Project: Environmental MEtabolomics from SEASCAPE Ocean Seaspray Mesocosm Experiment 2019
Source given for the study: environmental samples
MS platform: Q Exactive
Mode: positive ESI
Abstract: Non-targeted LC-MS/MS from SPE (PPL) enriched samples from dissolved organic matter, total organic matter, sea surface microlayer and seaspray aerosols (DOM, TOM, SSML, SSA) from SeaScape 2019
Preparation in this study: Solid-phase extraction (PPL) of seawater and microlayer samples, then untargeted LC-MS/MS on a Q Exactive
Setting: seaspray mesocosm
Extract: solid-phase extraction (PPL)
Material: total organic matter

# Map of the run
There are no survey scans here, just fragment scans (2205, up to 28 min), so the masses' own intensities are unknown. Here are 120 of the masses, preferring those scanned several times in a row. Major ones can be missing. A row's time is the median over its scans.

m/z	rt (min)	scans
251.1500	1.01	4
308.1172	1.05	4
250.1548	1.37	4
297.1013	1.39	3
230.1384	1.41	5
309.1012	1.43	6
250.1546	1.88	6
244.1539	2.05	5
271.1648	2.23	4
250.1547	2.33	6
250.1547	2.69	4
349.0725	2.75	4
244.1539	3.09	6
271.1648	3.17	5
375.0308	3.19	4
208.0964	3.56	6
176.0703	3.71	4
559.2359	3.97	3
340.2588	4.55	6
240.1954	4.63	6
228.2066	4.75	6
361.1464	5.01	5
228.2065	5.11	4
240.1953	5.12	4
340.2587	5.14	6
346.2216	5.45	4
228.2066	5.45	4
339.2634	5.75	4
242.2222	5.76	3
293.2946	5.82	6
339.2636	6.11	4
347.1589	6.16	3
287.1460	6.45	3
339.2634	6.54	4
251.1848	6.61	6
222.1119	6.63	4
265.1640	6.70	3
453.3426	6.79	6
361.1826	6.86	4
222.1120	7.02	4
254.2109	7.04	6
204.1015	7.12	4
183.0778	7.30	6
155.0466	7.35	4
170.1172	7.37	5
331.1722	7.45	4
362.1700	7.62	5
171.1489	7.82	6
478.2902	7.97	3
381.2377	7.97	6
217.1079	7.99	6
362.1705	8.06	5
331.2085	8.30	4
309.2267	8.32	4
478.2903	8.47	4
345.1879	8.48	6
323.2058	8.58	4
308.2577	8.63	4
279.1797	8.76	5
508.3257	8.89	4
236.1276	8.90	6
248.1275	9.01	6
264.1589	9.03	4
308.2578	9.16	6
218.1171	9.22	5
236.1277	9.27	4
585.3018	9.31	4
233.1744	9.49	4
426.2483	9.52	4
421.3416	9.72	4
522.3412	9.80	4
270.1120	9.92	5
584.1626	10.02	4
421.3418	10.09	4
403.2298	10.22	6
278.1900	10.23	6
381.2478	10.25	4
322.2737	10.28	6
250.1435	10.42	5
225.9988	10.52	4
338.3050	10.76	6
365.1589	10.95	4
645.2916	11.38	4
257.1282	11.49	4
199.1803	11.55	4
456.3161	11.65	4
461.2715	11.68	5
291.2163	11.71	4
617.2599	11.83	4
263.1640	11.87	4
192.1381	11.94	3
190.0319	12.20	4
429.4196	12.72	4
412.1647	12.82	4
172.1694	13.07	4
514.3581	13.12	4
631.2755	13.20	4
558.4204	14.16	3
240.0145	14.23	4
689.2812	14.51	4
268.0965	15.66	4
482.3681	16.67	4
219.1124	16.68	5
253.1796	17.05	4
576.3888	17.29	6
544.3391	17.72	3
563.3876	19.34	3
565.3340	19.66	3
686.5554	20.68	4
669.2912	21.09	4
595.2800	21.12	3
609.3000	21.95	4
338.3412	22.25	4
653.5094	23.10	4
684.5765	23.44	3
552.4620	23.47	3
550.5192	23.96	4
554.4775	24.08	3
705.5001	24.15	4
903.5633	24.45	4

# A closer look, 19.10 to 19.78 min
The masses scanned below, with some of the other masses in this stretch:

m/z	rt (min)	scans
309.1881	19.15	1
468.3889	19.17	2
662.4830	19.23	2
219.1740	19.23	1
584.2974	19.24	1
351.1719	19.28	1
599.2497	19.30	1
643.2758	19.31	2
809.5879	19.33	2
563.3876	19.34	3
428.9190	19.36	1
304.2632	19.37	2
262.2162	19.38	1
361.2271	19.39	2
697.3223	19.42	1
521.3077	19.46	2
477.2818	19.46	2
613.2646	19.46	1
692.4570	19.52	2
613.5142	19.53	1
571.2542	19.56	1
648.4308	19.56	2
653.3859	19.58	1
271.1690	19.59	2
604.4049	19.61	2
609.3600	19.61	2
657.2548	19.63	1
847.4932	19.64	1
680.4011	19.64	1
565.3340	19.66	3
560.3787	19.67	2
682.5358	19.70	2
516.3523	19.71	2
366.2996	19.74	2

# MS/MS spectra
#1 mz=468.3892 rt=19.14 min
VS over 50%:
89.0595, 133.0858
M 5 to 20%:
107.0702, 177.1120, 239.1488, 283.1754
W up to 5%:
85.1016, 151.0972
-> C24H54NO7+; most likely C24H50O7 as [M+NH4]+. No structure assigned. Class: Organooxygen compounds.
Peaks: 85.1016: C6H13+; 107.0702: C4H11O3+; 151.0972: C6H15O4+; 239.1488: C10H23O6+; 283.1754: C12H27O7+
Chance of each structure for C24H50O7 [M+NH4]+: Hexaethylene glycol monododecyl ether, CCCCCCCCCCCCOCCOCCOCCOCCOCCOCCO, p=0.38; CCCCCCCCCCC(C)OCCOCCOCCOCCOCCOCCO (in silico), p=0.05; none of these, p=0.57

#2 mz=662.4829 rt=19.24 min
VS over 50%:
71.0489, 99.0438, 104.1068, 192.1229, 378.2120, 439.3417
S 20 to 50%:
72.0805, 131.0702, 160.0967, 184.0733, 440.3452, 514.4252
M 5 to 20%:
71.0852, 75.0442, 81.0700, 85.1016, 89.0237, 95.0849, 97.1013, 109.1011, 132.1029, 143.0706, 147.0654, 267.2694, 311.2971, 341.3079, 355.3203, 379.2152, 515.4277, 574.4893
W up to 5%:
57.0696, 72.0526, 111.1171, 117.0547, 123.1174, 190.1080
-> Formula candidates: C35H68NO10+ 0.71. If C35H68NO10+: assigned product ions: 514.4252 C33H56NO3+, 439.3417 C26H47O5+, 378.2120 C17H32NO8+, 355.3203 C22H43O3+, 192.1229 C8H18NO4+, 190.1080 C8H16NO4+, 160.0967 C7H14NO3+, 147.0654 C6H11O4+, 143.0706 C7H11O3+, 131.0702 C6H11O3+, 123.1174 C9H15+, 117.0547 C5H9O3+, 111.1171 C8H15+, 109.1011 C8H13+, 99.0438 C5H7O2+, 97.1013 C7H13+, 95.0849 C7H11+, 89.0237 C3H5O3+, 85.1016 C6H13+, 81.0700 C6H9+, 75.0442 C3H7O2+, 71.0852 C5H11+, 71.0489 C4H7O+, 57.0696 C4H9+. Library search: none.

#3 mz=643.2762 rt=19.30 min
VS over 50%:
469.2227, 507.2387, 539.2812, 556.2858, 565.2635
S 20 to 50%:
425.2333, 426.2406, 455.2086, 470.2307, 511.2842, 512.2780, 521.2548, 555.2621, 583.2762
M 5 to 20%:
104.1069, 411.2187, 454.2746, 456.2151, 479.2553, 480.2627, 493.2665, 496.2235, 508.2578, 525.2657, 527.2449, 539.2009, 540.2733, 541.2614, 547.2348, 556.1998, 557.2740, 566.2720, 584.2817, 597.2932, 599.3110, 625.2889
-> C35H39N4O8+; most likely C35H38N4O8 as [M+H]+. No structure assigned. This scan alone may not settle the call.
Peaks: 104.1069: C5H14NO+; 454.2746: C31H36NO2+; 480.2627: C31H34N3O2+; 496.2235: C30H30N3O4+; 508.2578: C32H34N3O3+; 512.2780: C33H38NO4+; 521.2548: C32H33N4O3+; 527.2449: C34H31N4O2+; 540.2733: C34H38NO5+; 547.2348: C33H31N4O4+; 555.2621: C34H37NO6+•; 556.1998: C35H28N2O5+•; 557.2740: C32H37N4O5+ loss of C3H2O3

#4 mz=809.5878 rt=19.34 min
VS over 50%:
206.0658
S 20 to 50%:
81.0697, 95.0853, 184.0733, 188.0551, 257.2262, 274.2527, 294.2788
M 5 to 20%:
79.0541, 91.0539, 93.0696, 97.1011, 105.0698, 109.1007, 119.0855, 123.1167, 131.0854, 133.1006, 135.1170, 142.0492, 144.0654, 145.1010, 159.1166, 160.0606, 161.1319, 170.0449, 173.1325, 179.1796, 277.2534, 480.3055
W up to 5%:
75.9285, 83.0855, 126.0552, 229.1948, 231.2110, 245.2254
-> By mass alone: 173.1325 C13H17+, 170.0449 C7H8NO4+, 161.1319 C12H17+, 160.0606 C6H10NO4+, 159.1166 C12H15+, 145.1010 C11H13+, 144.0654 C6H10NO3+, 142.0492 C6H8NO3+, 135.1170 C10H15+, 133.1006 C10H13+, 131.0854 C10H11+, 123.1167 C9H15+, 119.0855 C9H11+, 109.1007 C8H13+, 105.0698 C8H9+, 97.1011 C7H13+, 95.0853 C7H11+, 93.0696 C7H9+, 91.0539 C7H7+, 81.0697 C6H9+, 79.0541 C6H7+. No formula scored well. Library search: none.

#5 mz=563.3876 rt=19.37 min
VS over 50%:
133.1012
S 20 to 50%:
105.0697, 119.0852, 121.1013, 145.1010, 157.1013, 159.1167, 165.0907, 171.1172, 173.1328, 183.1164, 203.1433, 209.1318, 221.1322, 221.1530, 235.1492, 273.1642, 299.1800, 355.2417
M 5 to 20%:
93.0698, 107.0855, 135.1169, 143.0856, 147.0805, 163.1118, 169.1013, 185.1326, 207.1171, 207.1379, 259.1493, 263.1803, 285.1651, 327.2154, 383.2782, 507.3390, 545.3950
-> C40H51O2+; most likely C40H50O2 as [M+H]+. No structure assigned.
Peaks: 93.0698: C7H9+; 105.0697: C8H9+; 107.0855: C8H11+; 119.0852: C9H11+; 121.1013: C9H13+; 133.1012: C10H13+; 135.1169: C10H15+; 143.0856: C11H11+; 145.1010: C11H13+; 147.0805: C10H11O+; 157.1013: C12H13+; 159.1167: C12H15+; 163.1118: C11H15O+; 165.0907: C10H13O2+; 169.1013: C13H13+; 171.1172: C13H15+; 173.1328: C13H17+; 183.1164: C14H15+; 185.1326: C14H17+; 203.1433: C14H19O+; 207.1171: C16H15+; 207.1379: C13H19O2+; 209.1318: C16H17+; 221.1322: C17H17+; 221.1530: C14H21O2+; 273.1642: C21H21+; 299.1800: C23H23+; 355.2417: C27H31+

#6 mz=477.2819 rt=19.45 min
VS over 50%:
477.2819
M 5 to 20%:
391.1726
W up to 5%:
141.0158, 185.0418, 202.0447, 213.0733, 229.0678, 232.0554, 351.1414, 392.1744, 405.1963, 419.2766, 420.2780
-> C25H42NaO7+; most likely C25H42O7 as [M+Na]+. No structure assigned.
Peaks: 141.0158: C4H6NaO4+; 185.0418: C6H10NaO5+; 213.0733: C8H14NaO5+; 229.0678: C8H14NaO6+; 351.1414: C16H24NaO7+; 391.1726: C19H28NaO7+ loss of C6H14; 419.2766: C23H40NaO5+ loss of C2H2O2; 477.2819: C25H42NaO7+ (precursor)

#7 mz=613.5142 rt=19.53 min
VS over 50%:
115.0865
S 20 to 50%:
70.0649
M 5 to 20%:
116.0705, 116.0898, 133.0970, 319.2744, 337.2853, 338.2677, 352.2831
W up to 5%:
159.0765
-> C35H69N2O6+; most likely C35H68N2O6 as [M+H]+. No structure assigned.
Peaks: 70.0649: C4H8N+; 115.0865: C5H11N2O+; 116.0705: C5H10NO2+; 133.0970: C5H13N2O2+; 159.0765: C6H11N2O3+; 319.2744: C20H35N2O+; 337.2853: C20H37N2O2+; 338.2677: C20H36NO3+; 352.2831: C21H38NO3+
Chance of each structure for C35H68N2O6 [M+H]+: CC(C)CCCCCCCCCC(O)CC(=O)OC(CCCCCCCCCC(C)C)CC(=O)NC(CCCN)C(=O)O (in silico), p=0.13; none of these, p=0.87

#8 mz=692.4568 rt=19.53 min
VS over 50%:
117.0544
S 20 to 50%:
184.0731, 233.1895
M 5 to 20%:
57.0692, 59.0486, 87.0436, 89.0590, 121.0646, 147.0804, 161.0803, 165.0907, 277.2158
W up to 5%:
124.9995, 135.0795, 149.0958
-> By mass alone: 121.0646 C8H9O+, 117.0544 C5H9O3+, 89.0590 C4H9O2+, 87.0436 C4H7O2+, 59.0486 C3H7O+, 57.0692 C4H9+. No formula scored well. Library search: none.

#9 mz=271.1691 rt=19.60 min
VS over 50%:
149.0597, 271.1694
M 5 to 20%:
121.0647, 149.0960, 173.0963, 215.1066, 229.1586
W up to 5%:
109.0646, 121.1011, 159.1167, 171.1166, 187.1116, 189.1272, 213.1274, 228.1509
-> The ion is C18H23O2+.
Peaks: 109.0646: C7H9O+; 121.0647: C8H9O+; 121.1011: C9H13+; 149.0597: C9H9O2+; 149.0960: C10H13O+; 159.1167: C12H15+; 171.1166: C13H15+; 173.0963: C12H13O+ loss of C6H10O; 187.1116: C13H15O+ loss of C5H8O; 189.1272: C13H17O+ loss of C5H6O; 213.1274: C15H17O+ loss of C3H6O; 215.1066: C14H15O2+ loss of C4H8; 229.1586: C16H21O+ loss of C2H2O; 271.1694: C18H23O2+ (precursor)

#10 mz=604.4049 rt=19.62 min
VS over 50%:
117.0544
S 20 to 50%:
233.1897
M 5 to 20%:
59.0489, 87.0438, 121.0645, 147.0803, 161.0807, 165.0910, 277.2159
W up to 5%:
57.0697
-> C31H58NO10+; most likely C31H54O10 as [M+NH4]+. No structure assigned.
Peaks: 57.0697: C4H9+; 59.0489: C3H7O+; 87.0438: C4H7O2+; 117.0544: C5H9O3+; 121.0645: C8H9O+; 147.0803: C10H11O+; 161.0807: C7H13O4+; 165.0910: C10H13O2+; 233.1897: C16H25O+; 277.2159: C18H29O2+
Chance of each structure for C31H54O10 [M+NH4]+: COC(=O)COCCOCCOCCOCCOCCOCCOCCOc1ccc(C(C)(C)CC(C)(C)C)cc1 (in silico), p=0.17; CCCCCCCCc1ccc(OCCOCCOCCOCCOCCOCCOCCOCC(=O)OC)cc1, p=0.10; none of these, p=0.73

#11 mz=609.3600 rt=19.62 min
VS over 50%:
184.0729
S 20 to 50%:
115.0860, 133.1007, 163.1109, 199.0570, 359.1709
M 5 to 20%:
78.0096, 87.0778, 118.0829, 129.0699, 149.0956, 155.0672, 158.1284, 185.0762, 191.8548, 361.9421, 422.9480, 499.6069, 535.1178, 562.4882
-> Appears at about the same time as scan 10, and together they fit one molecule, C31H54O10, as [M+NH4]+ there and [M+Na]+ here. Going by this scan only: By mass alone: 158.1284 C7H16N3O+, 149.0956 C10H13O+, 133.1007 C10H13+, 129.0699 C10H9+, 115.0860 C5H11N2O+. No formula scored well. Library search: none.

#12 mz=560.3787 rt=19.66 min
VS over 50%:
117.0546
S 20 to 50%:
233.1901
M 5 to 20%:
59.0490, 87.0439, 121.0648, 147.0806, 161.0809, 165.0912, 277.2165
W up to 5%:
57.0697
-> C29H54NO9+; most likely C29H50O9 as [M+NH4]+. No structure assigned.
Peaks: 57.0697: C4H9+; 59.0490: C3H7O+; 87.0439: C4H7O2+; 117.0546: C5H9O3+; 121.0648: C8H9O+; 147.0806: C10H11O+; 161.0809: C7H13O4+; 165.0912: C10H13O2+; 233.1901: C16H25O+; 277.2165: C18H29O2+
Chance of each structure for C29H50O9 [M+NH4]+: COC(=O)COCCOCCOCCOCCOCCOCCOc1ccc(C(C)(C)CC(C)(C)C)cc1 (in silico), p=0.22; CCCCCCCCc1ccc(OCCOCCOCCOCCOCCOCCOCC(=O)OC)cc1, p=0.04; none of these, p=0.74

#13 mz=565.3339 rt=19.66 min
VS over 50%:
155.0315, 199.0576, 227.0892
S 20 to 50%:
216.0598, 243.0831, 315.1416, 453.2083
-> Comes out with scan 12, and together they fit one molecule, C29H50O9, as [M+NH4]+ there and [M+Na]+ here. That would make the ion C29H50NaO9+.
Peaks: 155.0315: C5H8NaO4+; 199.0576: C7H12NaO5+; 227.0892: C9H16NaO5+; 243.0831: C9H16NaO6+; 315.1416: C13H24NaO7+; 453.2083: C21H34NaO9+

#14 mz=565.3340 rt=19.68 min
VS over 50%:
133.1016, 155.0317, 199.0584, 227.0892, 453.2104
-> Elutes with scan 12, and the two masses fit one molecule, C29H50O9, as [M+NH4]+ there and [M+Na]+ here. The ion is then C29H50NaO9+.
Peaks: 133.1016: C10H13+; 155.0317: C5H8NaO4+; 199.0584: C7H12NaO5+; 227.0892: C9H16NaO5+; 453.2104: C21H34NaO9+

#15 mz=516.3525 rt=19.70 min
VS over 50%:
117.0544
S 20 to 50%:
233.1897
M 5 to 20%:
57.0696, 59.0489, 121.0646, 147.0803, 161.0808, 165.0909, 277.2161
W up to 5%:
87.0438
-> C27H50NO8+; most likely C27H46O8 as [M+NH4]+. No structure assigned. Class: Benzene and substituted derivatives.
Peaks: 57.0696: C4H9+; 59.0489: C3H7O+; 87.0438: C4H7O2+; 117.0544: C5H9O3+; 121.0646: C8H9O+; 147.0803: C10H11O+; 161.0808: C7H13O4+; 165.0909: C10H13O2+; 233.1897: C16H25O+; 277.2161: C18H29O2+
Chance of each structure for C27H46O8 [M+NH4]+: COC(=O)COCCOCCOCCOCCOCCOc1ccc(C(C)(C)CC(C)(C)C)cc1 (in silico), p=0.23; none of these, p=0.77

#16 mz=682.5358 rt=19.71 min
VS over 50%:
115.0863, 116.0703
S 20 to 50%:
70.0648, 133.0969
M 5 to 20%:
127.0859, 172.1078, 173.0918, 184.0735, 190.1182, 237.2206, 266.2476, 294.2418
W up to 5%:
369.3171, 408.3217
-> By mass alone: 173.0918 C7H13N2O3+, 172.1078 C7H14N3O2+, 133.0969 C5H13N2O2+, 116.0703 C5H10NO2+, 115.0863 C5H11N2O+, 70.0648 C4H8N+. Possible markers: 70.0648 (proline immonium). No formula scored well. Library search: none.

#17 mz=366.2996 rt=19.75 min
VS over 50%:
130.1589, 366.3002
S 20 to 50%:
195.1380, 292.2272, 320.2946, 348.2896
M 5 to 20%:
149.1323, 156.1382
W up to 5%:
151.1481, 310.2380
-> C22H40NO3+; most likely C22H39NO3 as [M+H]+. No structure assigned.
Peaks: 130.1589: C8H20N+; 149.1323: C11H17+; 151.1481: C11H19+; 156.1382: C9H18NO+; 195.1380: C12H19O2+; 292.2272: C18H30NO2+ loss of C4H10O; 310.2380: C18H32NO3+ loss of C4H8; 320.2946: C21H38NO+ loss of CH2O2; 348.2896: C22H38NO2+ loss of H2O; 366.3002: C22H40NO3+ (precursor)

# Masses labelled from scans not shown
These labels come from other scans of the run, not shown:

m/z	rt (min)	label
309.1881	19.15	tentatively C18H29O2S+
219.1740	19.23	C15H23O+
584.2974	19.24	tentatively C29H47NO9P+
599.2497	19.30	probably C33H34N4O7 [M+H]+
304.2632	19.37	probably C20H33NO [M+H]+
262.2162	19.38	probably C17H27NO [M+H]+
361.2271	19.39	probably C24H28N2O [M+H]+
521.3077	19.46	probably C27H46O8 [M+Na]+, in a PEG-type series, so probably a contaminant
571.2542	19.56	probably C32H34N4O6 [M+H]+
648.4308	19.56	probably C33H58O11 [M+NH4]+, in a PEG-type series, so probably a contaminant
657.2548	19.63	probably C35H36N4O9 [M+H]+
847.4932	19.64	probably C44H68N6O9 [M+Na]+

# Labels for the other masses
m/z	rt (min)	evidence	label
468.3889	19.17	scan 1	probably C24H50O7 [M+NH4]+
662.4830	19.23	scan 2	unassigned
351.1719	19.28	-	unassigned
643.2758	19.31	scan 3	probably C35H38N4O8 [M+H]+
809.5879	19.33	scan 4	unassigned
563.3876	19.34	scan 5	probably C40H50O2 [M+H]+
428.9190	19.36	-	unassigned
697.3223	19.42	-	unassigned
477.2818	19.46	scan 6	probably C25H42O7 [M+Na]+, in a PEG-type series, so probably a contaminant
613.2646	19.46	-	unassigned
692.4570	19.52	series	probably a PEG-type polymer or detergent, in a series 44.026 Da apart in neutral mass
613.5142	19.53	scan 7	probably C35H68N2O6 [M+H]+
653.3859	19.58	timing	probably [M+Na]+ of the molecule that gives 648.4308 (C33H58O11), in a PEG-type series, so probably a contaminant
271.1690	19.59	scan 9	C18H23O2+
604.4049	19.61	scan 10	probably C31H54O10 [M+NH4]+, in a PEG-type series, so probably a contaminant
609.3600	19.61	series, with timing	probably [M+Na]+ of the molecule that gives 604.4049 (C31H54O10), in a PEG-type series, so probably a contaminant
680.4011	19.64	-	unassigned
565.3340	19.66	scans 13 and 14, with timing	probably [M+Na]+ of the molecule that gives 560.3787 (C29H50O9), in a PEG-type series, so probably a contaminant
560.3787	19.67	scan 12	probably C29H50O9 [M+NH4]+, in a PEG-type series, so probably a contaminant
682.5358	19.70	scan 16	unassigned
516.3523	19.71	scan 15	probably C27H46O8 [M+NH4]+, in a PEG-type series, so probably a contaminant
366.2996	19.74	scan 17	probably C22H39NO3 [M+H]+

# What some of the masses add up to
- At 19.56 min, 2 masses probably come from one molecule, C33H58O11, in a PEG-type series, so probably a contaminant: 648.4308 [M+NH4]+ and 653.3859 [M+Na]+.
- At 19.61 min, 2 masses probably come from one molecule, C31H54O10, in a PEG-type series, so probably a contaminant: 604.4049 [M+NH4]+ and 609.3600 [M+Na]+.
- At 19.67 min, 2 masses probably come from one molecule, C29H50O9, in a PEG-type series, so probably a contaminant: 560.3787 [M+NH4]+ and 565.3340 [M+Na]+.